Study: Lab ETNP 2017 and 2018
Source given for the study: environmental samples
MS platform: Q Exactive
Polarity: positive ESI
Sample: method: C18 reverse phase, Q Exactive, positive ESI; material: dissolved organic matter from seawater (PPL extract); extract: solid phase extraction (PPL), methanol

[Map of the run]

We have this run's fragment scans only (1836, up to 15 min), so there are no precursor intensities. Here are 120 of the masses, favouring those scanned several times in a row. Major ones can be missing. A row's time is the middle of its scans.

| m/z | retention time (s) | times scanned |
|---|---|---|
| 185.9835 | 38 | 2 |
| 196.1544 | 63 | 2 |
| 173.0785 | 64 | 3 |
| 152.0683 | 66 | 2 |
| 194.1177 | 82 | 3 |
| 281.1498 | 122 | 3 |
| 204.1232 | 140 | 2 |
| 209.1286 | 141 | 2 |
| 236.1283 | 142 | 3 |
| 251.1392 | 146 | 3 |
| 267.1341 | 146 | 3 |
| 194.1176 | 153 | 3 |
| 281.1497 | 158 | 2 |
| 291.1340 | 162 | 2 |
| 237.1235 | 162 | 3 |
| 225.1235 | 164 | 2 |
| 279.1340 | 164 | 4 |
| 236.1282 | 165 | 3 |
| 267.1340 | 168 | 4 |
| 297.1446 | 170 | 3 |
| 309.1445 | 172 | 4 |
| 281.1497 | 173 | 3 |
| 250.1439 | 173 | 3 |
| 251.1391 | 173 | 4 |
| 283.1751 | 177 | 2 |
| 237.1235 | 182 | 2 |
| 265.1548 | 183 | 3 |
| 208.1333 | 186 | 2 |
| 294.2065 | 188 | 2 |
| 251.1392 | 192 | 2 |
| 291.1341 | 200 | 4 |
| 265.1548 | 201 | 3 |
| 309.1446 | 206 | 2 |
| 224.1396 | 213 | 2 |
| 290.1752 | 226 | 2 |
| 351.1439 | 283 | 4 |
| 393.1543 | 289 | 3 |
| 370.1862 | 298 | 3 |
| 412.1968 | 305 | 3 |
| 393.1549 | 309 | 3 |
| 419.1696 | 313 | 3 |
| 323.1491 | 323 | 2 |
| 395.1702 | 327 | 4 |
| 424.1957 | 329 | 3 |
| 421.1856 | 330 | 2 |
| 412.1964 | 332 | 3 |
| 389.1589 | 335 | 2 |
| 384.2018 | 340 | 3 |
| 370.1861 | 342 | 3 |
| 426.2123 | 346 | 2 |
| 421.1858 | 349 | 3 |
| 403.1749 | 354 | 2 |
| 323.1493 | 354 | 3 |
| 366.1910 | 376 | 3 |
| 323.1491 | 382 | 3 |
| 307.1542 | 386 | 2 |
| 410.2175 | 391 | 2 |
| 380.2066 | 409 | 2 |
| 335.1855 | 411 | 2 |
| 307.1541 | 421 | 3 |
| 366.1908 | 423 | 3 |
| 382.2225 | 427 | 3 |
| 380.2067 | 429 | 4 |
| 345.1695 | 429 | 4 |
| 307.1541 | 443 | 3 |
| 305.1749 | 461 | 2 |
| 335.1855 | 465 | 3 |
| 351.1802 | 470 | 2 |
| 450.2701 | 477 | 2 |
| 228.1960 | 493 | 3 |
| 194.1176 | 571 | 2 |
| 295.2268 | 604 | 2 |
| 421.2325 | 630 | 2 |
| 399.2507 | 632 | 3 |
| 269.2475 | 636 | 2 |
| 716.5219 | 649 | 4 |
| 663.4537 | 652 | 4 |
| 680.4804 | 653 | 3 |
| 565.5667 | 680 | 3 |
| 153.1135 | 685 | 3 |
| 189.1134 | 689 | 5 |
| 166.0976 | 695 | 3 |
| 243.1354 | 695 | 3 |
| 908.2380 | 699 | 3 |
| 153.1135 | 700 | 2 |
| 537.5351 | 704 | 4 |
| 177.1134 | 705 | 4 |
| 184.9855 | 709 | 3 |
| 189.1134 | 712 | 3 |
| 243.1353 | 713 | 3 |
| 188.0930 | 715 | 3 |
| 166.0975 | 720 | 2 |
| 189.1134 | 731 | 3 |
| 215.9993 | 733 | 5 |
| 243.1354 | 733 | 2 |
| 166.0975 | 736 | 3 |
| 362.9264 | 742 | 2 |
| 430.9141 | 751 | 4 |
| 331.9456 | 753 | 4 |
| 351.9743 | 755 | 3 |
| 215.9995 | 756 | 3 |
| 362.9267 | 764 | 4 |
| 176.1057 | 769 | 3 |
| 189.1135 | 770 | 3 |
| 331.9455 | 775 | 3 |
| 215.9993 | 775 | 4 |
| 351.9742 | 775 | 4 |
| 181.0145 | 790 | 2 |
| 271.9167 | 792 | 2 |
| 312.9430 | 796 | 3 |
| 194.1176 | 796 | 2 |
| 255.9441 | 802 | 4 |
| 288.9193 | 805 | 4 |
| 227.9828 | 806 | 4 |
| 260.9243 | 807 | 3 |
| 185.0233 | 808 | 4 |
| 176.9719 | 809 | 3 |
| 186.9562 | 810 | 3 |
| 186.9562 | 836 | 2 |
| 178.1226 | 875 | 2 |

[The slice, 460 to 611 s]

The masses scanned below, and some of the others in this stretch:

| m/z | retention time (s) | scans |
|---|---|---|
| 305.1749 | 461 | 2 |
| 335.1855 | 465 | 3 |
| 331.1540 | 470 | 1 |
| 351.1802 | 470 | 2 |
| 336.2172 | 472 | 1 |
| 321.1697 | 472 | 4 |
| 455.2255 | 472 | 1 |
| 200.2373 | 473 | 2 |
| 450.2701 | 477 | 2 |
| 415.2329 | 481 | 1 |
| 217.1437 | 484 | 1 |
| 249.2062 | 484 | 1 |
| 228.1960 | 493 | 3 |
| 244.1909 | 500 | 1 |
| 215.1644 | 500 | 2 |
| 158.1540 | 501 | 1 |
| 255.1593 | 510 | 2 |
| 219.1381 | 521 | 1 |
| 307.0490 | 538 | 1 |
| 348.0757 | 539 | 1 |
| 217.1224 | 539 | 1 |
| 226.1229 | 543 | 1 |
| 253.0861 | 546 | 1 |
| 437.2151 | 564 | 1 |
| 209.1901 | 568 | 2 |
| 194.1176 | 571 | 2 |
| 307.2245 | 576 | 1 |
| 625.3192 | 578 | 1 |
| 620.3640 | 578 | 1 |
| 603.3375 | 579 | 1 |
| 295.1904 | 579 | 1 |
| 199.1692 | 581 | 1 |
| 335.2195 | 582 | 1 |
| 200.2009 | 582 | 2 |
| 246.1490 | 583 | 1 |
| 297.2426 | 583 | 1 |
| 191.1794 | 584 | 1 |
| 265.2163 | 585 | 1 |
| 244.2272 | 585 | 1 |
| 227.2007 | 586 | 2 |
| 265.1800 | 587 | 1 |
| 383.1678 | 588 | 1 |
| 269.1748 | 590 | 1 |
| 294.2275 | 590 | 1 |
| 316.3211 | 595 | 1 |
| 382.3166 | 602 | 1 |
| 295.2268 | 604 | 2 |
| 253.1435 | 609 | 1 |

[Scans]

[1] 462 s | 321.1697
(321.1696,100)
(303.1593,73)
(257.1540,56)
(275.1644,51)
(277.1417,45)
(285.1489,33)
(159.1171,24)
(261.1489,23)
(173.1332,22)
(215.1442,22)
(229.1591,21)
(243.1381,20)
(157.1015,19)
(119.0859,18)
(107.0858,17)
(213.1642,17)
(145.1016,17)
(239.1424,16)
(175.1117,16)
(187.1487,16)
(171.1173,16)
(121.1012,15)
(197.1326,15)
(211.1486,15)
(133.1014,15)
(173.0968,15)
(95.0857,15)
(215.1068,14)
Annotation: C18H25O5+; most likely C18H24O5 as [M+H]+. No structure assigned. Estimated probability 0.90.
Peaks: 321.1696 = C18H25O5+ precursor; 303.1593 = C18H23O4+ (loss of H2O); 285.1489 = C18H21O3+ (loss of 2 H2O); 275.1644 = C17H23O3+ (loss of CH2O2); 261.1489 = C16H21O3+ (loss of C2H4O2); 257.1540 = C17H21O2+ (loss of CH2O2 + H2O); 243.1381 = C16H19O2+ (loss of C2H6O3); 239.1424 = C17H19O+; 229.1591 = C16H21O+ (loss of C2H4O4); 215.1442 = C15H19O+ (loss of C3H6O4); 215.1068 = C14H15O2+ (loss of C4H10O3); 213.1642 = C16H21+ (loss of C2H4O5); 211.1486 = C16H19+ (loss of C2H6O5); 197.1326 = C15H17+ (loss of C3H8O5); 187.1487 = C14H19+ (loss of C4H6O5); 175.1117 = C12H15O+ (loss of C6H10O4); 173.1332 = C13H17+ (loss of C5H8O5); 173.0968 = C12H13O+ (loss of C6H12O4); 171.1173 = C13H15+ (loss of C5H10O5); 159.1171 = C12H15+ (loss of C6H10O5); 157.1015 = C12H13+ (loss of C6H12O5); 145.1016 = C11H13+ (loss of C7H12O5); 133.1014 = C10H13+ (loss of C8H12O5); 121.1012 = C9H13+; 119.0859 = C9H11+; 107.0858 = C8H11+; 95.0857 = C7H11+

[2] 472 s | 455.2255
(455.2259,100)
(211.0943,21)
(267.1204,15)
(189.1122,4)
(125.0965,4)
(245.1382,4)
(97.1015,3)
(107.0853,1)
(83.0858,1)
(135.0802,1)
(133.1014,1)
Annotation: Tentative composition C21H36NaO9+.
Peaks: 455.2259 = C21H36NaO9+ precursor; 267.1204 = C12H20NaO5+ (loss of C9H16O4); 245.1382 = C12H21O5+; 211.0943 = C9H16NaO4+; 189.1122 = C9H17O4+; 125.0965 = C8H13O+; 97.1015 = C7H13+

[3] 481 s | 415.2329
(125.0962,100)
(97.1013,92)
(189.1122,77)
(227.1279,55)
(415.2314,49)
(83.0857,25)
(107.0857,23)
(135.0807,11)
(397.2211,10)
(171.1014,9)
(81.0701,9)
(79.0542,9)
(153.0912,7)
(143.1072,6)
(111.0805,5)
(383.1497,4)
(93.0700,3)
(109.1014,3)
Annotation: Composition C21H35O8+; not identified further. Estimated probability 0.94.
Peaks: 415.2314 = C21H35O8+ precursor; 397.2211 = C21H33O7+ (loss of H2O); 227.1279 = C12H19O4+ (loss of C9H16O4); 189.1122 = C9H17O4+; 171.1014 = C9H15O3+; 153.0912 = C9H13O2+; 143.1072 = C8H15O2+; 135.0807 = C9H11O+; 125.0962 = C8H13O+; 111.0805 = C7H11O+; 107.0857 = C8H11+; 97.1013 = C7H13+; 83.0857 = C6H11+; 81.0701 = C6H9+; 79.0542 = C6H7+

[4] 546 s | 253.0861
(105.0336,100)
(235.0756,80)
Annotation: Composition C16H13O3+; not identified further. Estimated probability 1.00.
Peaks: 235.0756 = C16H11O2+ (loss of H2O); 105.0336 = C7H5O+ (loss of C9H8O2)

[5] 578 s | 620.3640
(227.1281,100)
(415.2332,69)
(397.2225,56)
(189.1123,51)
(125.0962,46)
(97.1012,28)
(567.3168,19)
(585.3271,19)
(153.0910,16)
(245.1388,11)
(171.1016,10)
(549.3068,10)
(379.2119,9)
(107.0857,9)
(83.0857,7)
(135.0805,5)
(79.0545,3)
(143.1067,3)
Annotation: Tentative composition C30H54NO12+.
Peaks: 585.3271 = C30H49O11+ (loss of H2O + NH3); 567.3168 = C30H47O10+ (loss of 2 H2O + NH3); 549.3068 = C30H45O9+; 415.2332 = C21H35O8+; 397.2225 = C21H33O7+; 245.1388 = C12H21O5+; 227.1281 = C12H19O4+; 189.1123 = C9H17O4+; 171.1016 = C9H15O3+; 153.0910 = C9H13O2+; 135.0805 = C9H11O+; 125.0962 = C8H13O+; 107.0857 = C8H11+; 97.1012 = C7H13+; 83.0857 = C6H11+

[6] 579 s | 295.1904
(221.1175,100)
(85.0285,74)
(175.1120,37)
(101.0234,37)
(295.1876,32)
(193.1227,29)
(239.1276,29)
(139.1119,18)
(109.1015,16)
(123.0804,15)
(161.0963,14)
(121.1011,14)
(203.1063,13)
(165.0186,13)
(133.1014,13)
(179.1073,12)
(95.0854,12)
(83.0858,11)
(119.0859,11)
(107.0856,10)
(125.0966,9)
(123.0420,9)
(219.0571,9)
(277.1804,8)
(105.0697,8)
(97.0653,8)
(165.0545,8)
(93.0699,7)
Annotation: C17H27O4+; most likely C17H26O4 as [M+H]+. No structure assigned. Estimated probability 0.84.
Peaks: 295.1876 = C17H27O4+ precursor; 277.1804 = C17H25O3+ (loss of H2O); 239.1276 = C13H19O4+ (loss of C4H8); 221.1175 = C13H17O3+ (loss of C4H10O); 193.1227 = C12H17O2+ (loss of C5H10O2); 179.1073 = C11H15O2+ (loss of C6H12O2); 175.1120 = C12H15O+ (loss of C5H12O3); 165.0545 = C9H9O3+ (loss of C8H18O); 161.0963 = C11H13O+ (loss of C6H14O3); 139.1119 = C9H15O+ (loss of C8H12O3); 133.1014 = C10H13+ (loss of C7H14O4); 125.0966 = C8H13O+ (loss of C9H14O3); 123.0804 = C8H11O+ (loss of C9H16O3); 121.1011 = C9H13+ (loss of C8H14O4); 119.0859 = C9H11+ (loss of C8H16O4); 109.1015 = C8H13+ (loss of C9H14O4); 107.0856 = C8H11+ (loss of C9H16O4); 105.0697 = C8H9+ (loss of C9H18O4); 101.0234 = C4H5O3+ (loss of C13H22O); 97.0653 = C6H9O+ (loss of C11H18O3); 95.0854 = C7H11+; 93.0699 = C7H9+; 85.0285 = C4H5O2+; 83.0858 = C6H11+

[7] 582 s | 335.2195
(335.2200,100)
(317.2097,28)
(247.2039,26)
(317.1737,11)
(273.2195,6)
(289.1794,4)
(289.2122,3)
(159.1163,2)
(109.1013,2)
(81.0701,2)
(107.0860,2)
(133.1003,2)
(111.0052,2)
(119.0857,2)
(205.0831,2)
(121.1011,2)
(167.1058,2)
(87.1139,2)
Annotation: C18H32NaO4+; most likely C18H32O4 as [M+Na]+. No structure assigned. Estimated probability 0.94.
Peaks: 335.2200 = C18H32NaO4+ precursor; 317.2097 = C18H30NaO3+ (loss of H2O); 273.2195 = C17H30NaO+ (loss of CH2O3); 247.2039 = C15H28NaO+ (loss of C3H4O3); 205.0831 = C10H14NaO3+ (loss of C8H18O); 159.1163 = C12H15+; 133.1003 = C10H13+; 121.1011 = C9H13+; 119.0857 = C9H11+; 111.0052 = C3H4NaO3+; 109.1013 = C8H13+; 107.0860 = C8H11+; 81.0701 = C6H9+

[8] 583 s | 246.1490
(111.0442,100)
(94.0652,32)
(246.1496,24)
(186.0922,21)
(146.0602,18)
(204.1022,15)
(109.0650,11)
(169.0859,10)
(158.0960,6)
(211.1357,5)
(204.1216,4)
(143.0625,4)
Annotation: C15H20NO2+; most likely C15H19NO2 as [M+H]+. No structure assigned. Estimated probability 0.81.
Peaks: 246.1496 = C15H20NO2+ precursor; 204.1022 = C12H14NO2+ (loss of C3H6); 186.0922 = C12H12NO+ (loss of C3H8O); 158.0960 = C11H12N+ (loss of C4H8O2); 146.0602 = C9H8NO+ (loss of C6H12O); 111.0442 = C6H7O2+ (loss of C9H13N); 109.0650 = C7H9O+ (loss of C8H11NO); 94.0652 = C6H8N+ (loss of C9H12O2)

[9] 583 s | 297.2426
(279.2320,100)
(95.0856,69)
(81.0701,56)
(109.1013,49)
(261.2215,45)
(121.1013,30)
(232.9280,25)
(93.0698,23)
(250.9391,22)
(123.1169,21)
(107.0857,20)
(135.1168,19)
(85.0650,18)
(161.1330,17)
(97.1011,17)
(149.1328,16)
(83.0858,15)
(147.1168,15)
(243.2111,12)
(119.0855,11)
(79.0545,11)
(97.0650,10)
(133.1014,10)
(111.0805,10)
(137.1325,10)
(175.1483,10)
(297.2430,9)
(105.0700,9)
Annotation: Composition C18H33O3+; not identified further. Estimated probability 1.00.
Peaks: 297.2430 = C18H33O3+ precursor; 279.2320 = C18H31O2+ (loss of H2O); 261.2215 = C18H29O+ (loss of 2 H2O); 243.2111 = C18H27+ (loss of 3 H2O); 161.1330 = C12H17+; 149.1328 = C11H17+ (loss of C7H16O3); 147.1168 = C11H15+; 137.1325 = C10H17+ (loss of C8H16O3); 135.1168 = C10H15+ (loss of C8H18O3); 133.1014 = C10H13+; 123.1169 = C9H15+ (loss of C9H18O3); 121.1013 = C9H13+ (loss of C9H20O3); 119.0855 = C9H11+; 111.0805 = C7H11O+ (loss of C11H22O2); 109.1013 = C8H13+ (loss of C10H20O3); 107.0857 = C8H11+ (loss of C10H22O3); 105.0700 = C8H9+; 97.1011 = C7H13+; 97.0650 = C6H9O+; 95.0856 = C7H11+; 93.0698 = C7H9+; 85.0650 = C5H9O+; 83.0858 = C6H11+; 81.0701 = C6H9+; 79.0545 = C6H7+

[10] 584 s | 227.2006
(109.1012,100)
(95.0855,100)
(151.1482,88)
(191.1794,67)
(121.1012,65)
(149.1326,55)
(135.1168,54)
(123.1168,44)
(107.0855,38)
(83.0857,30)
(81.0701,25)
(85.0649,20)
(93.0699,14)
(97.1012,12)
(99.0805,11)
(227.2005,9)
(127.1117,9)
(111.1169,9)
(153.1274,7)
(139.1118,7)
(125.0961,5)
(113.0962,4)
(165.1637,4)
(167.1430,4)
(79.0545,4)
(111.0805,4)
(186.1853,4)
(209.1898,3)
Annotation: Composition C14H27O2+; not identified further. Estimated probability 1.00.
Peaks: 227.2005 = C14H27O2+ precursor; 191.1794 = C14H23+ (loss of 2 H2O); 167.1430 = C11H19O+ (loss of C3H8O); 165.1637 = C12H21+ (loss of C2H6O2); 153.1274 = C10H17O+ (loss of C4H10O); 151.1482 = C11H19+ (loss of C3H8O2); 149.1326 = C11H17+; 139.1118 = C9H15O+ (loss of C5H12O); 127.1117 = C8H15O+ (loss of C6H12O); 125.0961 = C8H13O+ (loss of C6H14O); 123.1168 = C9H15+ (loss of C5H12O2); 121.1012 = C9H13+; 113.0962 = C7H13O+ (loss of C7H14O); 111.1169 = C8H15+ (loss of C6H12O2); 109.1012 = C8H13+ (loss of C6H14O2); 107.0855 = C8H11+; 99.0805 = C6H11O+ (loss of C8H16O); 97.1012 = C7H13+ (loss of C7H14O2); 95.0855 = C7H11+ (loss of C7H16O2); 93.0699 = C7H9+; 85.0649 = C5H9O+ (loss of C9H18O); 83.0857 = C6H11+ (loss of C8H16O2); 81.0701 = C6H9+ (loss of C8H18O2)

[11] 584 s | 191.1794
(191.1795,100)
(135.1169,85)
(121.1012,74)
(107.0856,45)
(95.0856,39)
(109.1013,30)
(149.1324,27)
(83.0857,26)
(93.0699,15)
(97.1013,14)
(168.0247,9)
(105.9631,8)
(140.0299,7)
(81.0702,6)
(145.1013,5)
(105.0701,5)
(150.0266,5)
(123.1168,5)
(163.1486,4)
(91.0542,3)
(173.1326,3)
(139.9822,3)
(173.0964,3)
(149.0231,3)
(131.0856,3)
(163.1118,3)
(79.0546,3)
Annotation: Composition C14H23+; not identified further. Estimated probability 1.00.
Peaks: 191.1795 = C14H23+ precursor; 163.1486 = C12H19+ (loss of C2H4); 149.1324 = C11H17+ (loss of C3H6); 135.1169 = C10H15+ (loss of C4H8); 123.1168 = C9H15+ (loss of C5H8); 121.1012 = C9H13+ (loss of C5H10); 109.1013 = C8H13+ (loss of C6H10); 107.0856 = C8H11+ (loss of C6H12); 105.0701 = C8H9+ (loss of C6H14); 97.1013 = C7H13+ (loss of C7H10); 95.0856 = C7H11+ (loss of C7H12); 93.0699 = C7H9+ (loss of C7H14); 83.0857 = C6H11+ (loss of C8H12); 81.0702 = C6H9+ (loss of C8H14)

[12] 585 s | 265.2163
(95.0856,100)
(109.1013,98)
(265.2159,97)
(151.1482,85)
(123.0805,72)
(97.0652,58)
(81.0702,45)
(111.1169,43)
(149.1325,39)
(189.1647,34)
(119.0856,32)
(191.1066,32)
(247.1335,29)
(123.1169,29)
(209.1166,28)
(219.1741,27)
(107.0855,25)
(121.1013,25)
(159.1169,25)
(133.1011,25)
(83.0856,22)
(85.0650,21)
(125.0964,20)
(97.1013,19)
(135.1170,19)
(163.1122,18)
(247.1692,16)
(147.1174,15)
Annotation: Composition C17H29O2+; not identified further. Estimated probability 1.00.
Peaks: 265.2159 = C17H29O2+ precursor; 219.1741 = C15H23O+ (loss of C2H6O); 189.1647 = C14H21+ (loss of C3H8O2); 163.1122 = C11H15O+ (loss of C6H14O); 151.1482 = C11H19+ (loss of C6H10O2); 149.1325 = C11H17+ (loss of C6H12O2); 147.1174 = C11H15+ (loss of C6H14O2); 135.1170 = C10H15+ (loss of C7H14O2); 133.1011 = C10H13+ (loss of C7H16O2); 125.0964 = C8H13O+ (loss of C9H16O); 123.1169 = C9H15+ (loss of C8H14O2); 123.0805 = C8H11O+ (loss of C9H18O); 121.1013 = C9H13+ (loss of C8H16O2); 119.0856 = C9H11+ (loss of C8H18O2); 111.1169 = C8H15+ (loss of C9H14O2); 109.1013 = C8H13+ (loss of C9H16O2); 107.0855 = C8H11+ (loss of C9H18O2); 97.1013 = C7H13+ (loss of C10H16O2); 97.0652 = C6H9O+ (loss of C11H20O); 95.0856 = C7H11+ (loss of C10H18O2); 85.0650 = C5H9O+ (loss of C12H20O); 83.0856 = C6H11+ (loss of C11H18O2); 81.0702 = C6H9+ (loss of C11H20O2)

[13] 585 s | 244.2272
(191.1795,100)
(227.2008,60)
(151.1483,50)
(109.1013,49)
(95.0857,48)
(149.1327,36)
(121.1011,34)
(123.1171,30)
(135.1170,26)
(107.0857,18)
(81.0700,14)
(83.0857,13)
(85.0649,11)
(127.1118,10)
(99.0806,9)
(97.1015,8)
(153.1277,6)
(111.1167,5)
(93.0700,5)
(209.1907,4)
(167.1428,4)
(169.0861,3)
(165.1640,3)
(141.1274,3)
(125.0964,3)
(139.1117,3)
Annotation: Composition C14H30NO2+; not identified further. Estimated probability 1.00.
Peaks: 227.2008 = C14H27O2+ (loss of NH3); 209.1907 = C14H25O+ (loss of H2O + NH3); 191.1795 = C14H23+ (loss of 2 H2O + NH3); 151.1483 = C11H19+; 149.1327 = C11H17+; 127.1118 = C8H15O+ (loss of C6H15NO); 123.1171 = C9H15+; 121.1011 = C9H13+; 111.1167 = C8H15+ (loss of C6H15NO2); 109.1013 = C8H13+; 107.0857 = C8H11+; 99.0806 = C6H11O+ (loss of C8H19NO); 97.1015 = C7H13+ (loss of C7H17NO2); 95.0857 = C7H11+; 93.0700 = C7H9+; 85.0649 = C5H9O+ (loss of C9H21NO); 83.0857 = C6H11+ (loss of C8H19NO2); 81.0700 = C6H9+

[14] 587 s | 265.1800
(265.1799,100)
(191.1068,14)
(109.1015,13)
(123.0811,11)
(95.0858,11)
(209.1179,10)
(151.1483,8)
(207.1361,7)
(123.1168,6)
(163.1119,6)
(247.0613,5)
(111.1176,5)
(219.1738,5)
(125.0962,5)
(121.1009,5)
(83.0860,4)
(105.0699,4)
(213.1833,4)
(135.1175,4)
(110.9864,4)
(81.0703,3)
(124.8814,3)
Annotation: Composition C16H25O3+; not identified further. Estimated probability 0.97.
Peaks: 265.1799 = C16H25O3+ precursor; 219.1738 = C15H23O+ (loss of CH2O2); 209.1179 = C12H17O3+ (loss of C4H8); 191.1068 = C12H15O2+ (loss of C4H10O); 163.1119 = C11H15O+ (loss of C5H10O2); 151.1483 = C11H19+ (loss of C5H6O3); 135.1175 = C10H15+ (loss of C6H10O3); 125.0962 = C8H13O+ (loss of C8H12O2); 123.1168 = C9H15+ (loss of C7H10O3); 123.0811 = C8H11O+ (loss of C8H14O2); 121.1009 = C9H13+ (loss of C7H12O3); 111.1176 = C8H15+ (loss of C8H10O3); 109.1015 = C8H13+ (loss of C8H12O3); 105.0699 = C8H9+ (loss of C8H16O3); 95.0858 = C7H11+ (loss of C9H14O3); 83.0860 = C6H11+ (loss of C10H14O3); 81.0703 = C6H9+ (loss of C10H16O3)

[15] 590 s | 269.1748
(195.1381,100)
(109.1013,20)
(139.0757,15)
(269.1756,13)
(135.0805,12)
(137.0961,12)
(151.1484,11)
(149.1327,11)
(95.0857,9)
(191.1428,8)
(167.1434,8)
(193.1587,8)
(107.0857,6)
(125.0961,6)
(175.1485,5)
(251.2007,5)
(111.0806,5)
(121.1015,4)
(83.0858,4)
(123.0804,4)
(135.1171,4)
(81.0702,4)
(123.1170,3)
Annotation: C15H25O4+; most likely C15H24O4 as [M+H]+. No structure assigned. Estimated probability 0.91.
Peaks: 269.1756 = C15H25O4+ precursor; 195.1381 = C12H19O2+ (loss of C3H6O2); 193.1587 = C13H21O+ (loss of C2H4O3); 191.1428 = C13H19O+ (loss of C2H6O3); 175.1485 = C13H19+ (loss of C2H6O4); 167.1434 = C11H19O+ (loss of C4H6O3); 151.1484 = C11H19+ (loss of C4H6O4); 149.1327 = C11H17+ (loss of C4H8O4); 139.0757 = C8H11O2+ (loss of C7H14O2); 137.0961 = C9H13O+ (loss of C6H12O3); 135.0805 = C9H11O+ (loss of C6H14O3); 125.0961 = C8H13O+ (loss of C7H12O3); 121.1015 = C9H13+ (loss of C6H12O4); 111.0806 = C7H11O+ (loss of C8H14O3); 109.1013 = C8H13+ (loss of C7H12O4); 107.0857 = C8H11+ (loss of C7H14O4); 95.0857 = C7H11+ (loss of C8H14O4); 83.0858 = C6H11+ (loss of C9H14O4)

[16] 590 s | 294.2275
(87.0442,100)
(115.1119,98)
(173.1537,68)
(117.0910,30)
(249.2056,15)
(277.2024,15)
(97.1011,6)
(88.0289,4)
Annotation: C14H32NO5+; most likely C14H28O5 as [M+NH4]+. No structure assigned. Estimated probability 0.98.
Chance of each structure for C14H28O5 [M+NH4]+: 2-[2-(2-butoxypropoxy)propoxy]propyl formate, CCCCOC(C)COC(C)COC(C)COC=O: 9%; CCCCOCC(C)OCC(C)OCC(C)OC=O (in silico): 7%; CCCCOCCCOCCCOCCCOC=O (in silico): 3%; 2-[2-(2-butan-2-yloxypropoxy)propoxy]propyl formate, CCC(C)OC(C)COC(C)COC(C)COC=O: 3%; something else: 78%
Peaks: 249.2056 = C13H29O4+ (loss of CH3NO); 173.1537 = C10H21O2+ (loss of C4H11NO3); 117.0910 = C6H13O2+ (loss of C8H19NO3); 115.1119 = C7H15O+ (loss of C7H17NO4); 97.1011 = C7H13+; 87.0442 = C4H7O2+

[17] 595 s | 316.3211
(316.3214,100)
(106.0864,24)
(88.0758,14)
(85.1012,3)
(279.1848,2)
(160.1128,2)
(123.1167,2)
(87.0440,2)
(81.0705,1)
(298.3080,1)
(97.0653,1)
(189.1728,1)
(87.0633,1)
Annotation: Composition C19H42NO2+; not identified further. Estimated probability 1.00.
Peaks: 316.3214 = C19H42NO2+ precursor; 123.1167 = C9H15+; 97.0653 = C6H9O+; 87.0440 = C4H7O2+; 85.1012 = C6H13+; 81.0705 = C6H9+

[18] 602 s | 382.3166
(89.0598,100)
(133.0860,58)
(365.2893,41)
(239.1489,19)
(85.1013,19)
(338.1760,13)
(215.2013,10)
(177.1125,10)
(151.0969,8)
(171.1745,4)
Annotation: C19H44NO6+; most likely C19H40O6 as [M+NH4]+. No structure assigned. Estimated probability 0.99. Likely class: Organooxygen compounds.
Peaks: 365.2893 = C19H41O6+ (loss of NH3); 239.1489 = C10H23O6+ (loss of C9H21N); 177.1125 = C8H17O4+; 171.1745 = C11H23O+; 151.0969 = C6H15O4+; 133.0860 = C6H13O3+; 89.0598 = C4H9O2+; 85.1013 = C6H13+

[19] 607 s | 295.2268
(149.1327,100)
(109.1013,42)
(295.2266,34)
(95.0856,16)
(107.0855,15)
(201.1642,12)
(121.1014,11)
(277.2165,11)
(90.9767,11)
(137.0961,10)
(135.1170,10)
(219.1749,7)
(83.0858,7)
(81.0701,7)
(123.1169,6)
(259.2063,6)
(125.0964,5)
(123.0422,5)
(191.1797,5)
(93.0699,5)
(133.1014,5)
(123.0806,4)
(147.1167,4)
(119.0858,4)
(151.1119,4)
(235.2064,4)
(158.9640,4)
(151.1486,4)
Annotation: Composition C18H31O3+; not identified further. Estimated probability 0.99.
Peaks: 295.2266 = C18H31O3+ precursor; 277.2165 = C18H29O2+ (loss of H2O); 259.2063 = C18H27O+ (loss of 2 H2O); 235.2064 = C16H27O+ (loss of C2H4O2); 219.1749 = C15H23O+ (loss of C3H8O2); 201.1642 = C15H21+; 191.1797 = C14H23+ (loss of C4H8O3); 151.1119 = C10H15O+ (loss of C8H16O2); 149.1327 = C11H17+ (loss of C7H14O3); 147.1167 = C11H15+ (loss of C7H16O3); 137.0961 = C9H13O+ (loss of C9H18O2); 135.1170 = C10H15+ (loss of C8H16O3); 133.1014 = C10H13+ (loss of C8H18O3); 125.0964 = C8H13O+ (loss of C10H18O2); 123.1169 = C9H15+ (loss of C9H16O3); 123.0806 = C8H11O+ (loss of C10H20O2); 121.1014 = C9H13+ (loss of C9H18O3); 119.0858 = C9H11+ (loss of C9H20O3); 109.1013 = C8H13+ (loss of C10H18O3); 107.0855 = C8H11+ (loss of C10H20O3); 95.0856 = C7H11+; 93.0699 = C7H9+; 83.0858 = C6H11+; 81.0701 = C6H9+

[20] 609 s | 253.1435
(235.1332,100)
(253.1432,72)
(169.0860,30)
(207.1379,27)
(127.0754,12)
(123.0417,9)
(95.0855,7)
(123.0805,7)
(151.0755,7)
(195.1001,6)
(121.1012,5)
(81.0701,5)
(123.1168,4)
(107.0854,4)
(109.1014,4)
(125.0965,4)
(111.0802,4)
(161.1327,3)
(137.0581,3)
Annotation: C14H21O4+; most likely C14H20O4 as [M+H]+. No structure assigned. Estimated probability 0.92.
Chance of each structure for C14H20O4 [M+H]+: CCC(C)C(=O)C1=C(O)C(C)=C(O)C(C)(C)C1=O: 7%; CC1=C(O)C(C)(C)C(=O)C(C(=O)CC(C)C)=C1O: 6%; 6-butyl-4-hydroxy-3-pentanoylpyran-2-one, CCCCC(=O)c1c(O)cc(CCCC)oc1=O: 3%; something else: 84%
Peaks: 253.1432 = C14H21O4+ precursor; 235.1332 = C14H19O3+ (loss of H2O); 207.1379 = C13H19O2+ (loss of CH2O2); 169.0860 = C9H13O3+ (loss of C5H8O); 151.0755 = C9H11O2+ (loss of C5H10O2); 127.0754 = C7H11O2+ (loss of C7H10O2); 123.1168 = C9H15+ (loss of C5H6O4); 123.0805 = C8H11O+ (loss of C6H10O3); 121.1012 = C9H13+ (loss of C5H8O4); 109.1014 = C8H13+ (loss of C6H8O4); 107.0854 = C8H11+ (loss of C6H10O4); 95.0855 = C7H11+ (loss of C7H10O4); 81.0701 = C6H9+ (loss of C8H12O4)

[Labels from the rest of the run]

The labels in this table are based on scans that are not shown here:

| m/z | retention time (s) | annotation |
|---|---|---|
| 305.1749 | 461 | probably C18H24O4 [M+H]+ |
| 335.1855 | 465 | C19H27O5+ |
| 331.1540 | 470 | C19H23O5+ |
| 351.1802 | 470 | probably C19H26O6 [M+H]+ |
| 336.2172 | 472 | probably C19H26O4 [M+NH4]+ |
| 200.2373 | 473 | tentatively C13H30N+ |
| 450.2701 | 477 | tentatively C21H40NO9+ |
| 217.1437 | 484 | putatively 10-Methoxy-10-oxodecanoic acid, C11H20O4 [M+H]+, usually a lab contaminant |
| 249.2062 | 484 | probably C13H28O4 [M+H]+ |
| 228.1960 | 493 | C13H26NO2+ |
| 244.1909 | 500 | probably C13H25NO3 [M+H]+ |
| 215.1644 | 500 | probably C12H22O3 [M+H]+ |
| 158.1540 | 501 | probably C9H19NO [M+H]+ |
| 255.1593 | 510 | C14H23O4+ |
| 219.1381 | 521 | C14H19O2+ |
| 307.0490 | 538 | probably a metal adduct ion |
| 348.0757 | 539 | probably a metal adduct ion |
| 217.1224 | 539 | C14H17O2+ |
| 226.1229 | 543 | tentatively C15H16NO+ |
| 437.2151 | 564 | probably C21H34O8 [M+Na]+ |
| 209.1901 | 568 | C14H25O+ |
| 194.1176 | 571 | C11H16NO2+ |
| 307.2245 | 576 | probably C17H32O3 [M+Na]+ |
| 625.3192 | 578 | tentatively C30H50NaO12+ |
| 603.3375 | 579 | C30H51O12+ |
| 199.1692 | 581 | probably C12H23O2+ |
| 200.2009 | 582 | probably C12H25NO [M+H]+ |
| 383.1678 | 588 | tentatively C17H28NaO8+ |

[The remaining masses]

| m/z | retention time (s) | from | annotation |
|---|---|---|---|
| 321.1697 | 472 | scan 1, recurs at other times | probably C18H24O5 [M+H]+ (perhaps background, or a peak's tail) |
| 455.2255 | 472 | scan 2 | tentatively C21H36NaO9+ |
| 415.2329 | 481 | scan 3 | C21H35O8+ |
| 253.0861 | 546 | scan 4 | C16H13O3+ |
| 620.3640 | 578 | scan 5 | tentatively C30H54NO12+ |
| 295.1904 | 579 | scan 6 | probably C17H26O4 [M+H]+ |
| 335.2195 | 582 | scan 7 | probably C18H32O4 [M+Na]+ |
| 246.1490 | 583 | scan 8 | probably C15H19NO2 [M+H]+ |
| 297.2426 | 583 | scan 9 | C18H33O3+ |
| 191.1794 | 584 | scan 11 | C14H23+ |
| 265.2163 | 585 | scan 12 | C17H29O2+ |
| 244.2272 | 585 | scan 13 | C14H30NO2+ |
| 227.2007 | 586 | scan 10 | C14H27O2+ |
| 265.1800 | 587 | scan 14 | C16H25O3+ |
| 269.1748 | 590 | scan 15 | probably C15H24O4 [M+H]+ |
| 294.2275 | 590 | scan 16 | probably C14H28O5 [M+NH4]+ |
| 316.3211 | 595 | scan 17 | C19H42NO2+ |
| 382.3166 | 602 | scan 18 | probably C19H40O6 [M+NH4]+ |
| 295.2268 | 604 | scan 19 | C18H31O3+ |
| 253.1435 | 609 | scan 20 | probably C14H20O4 [M+H]+ |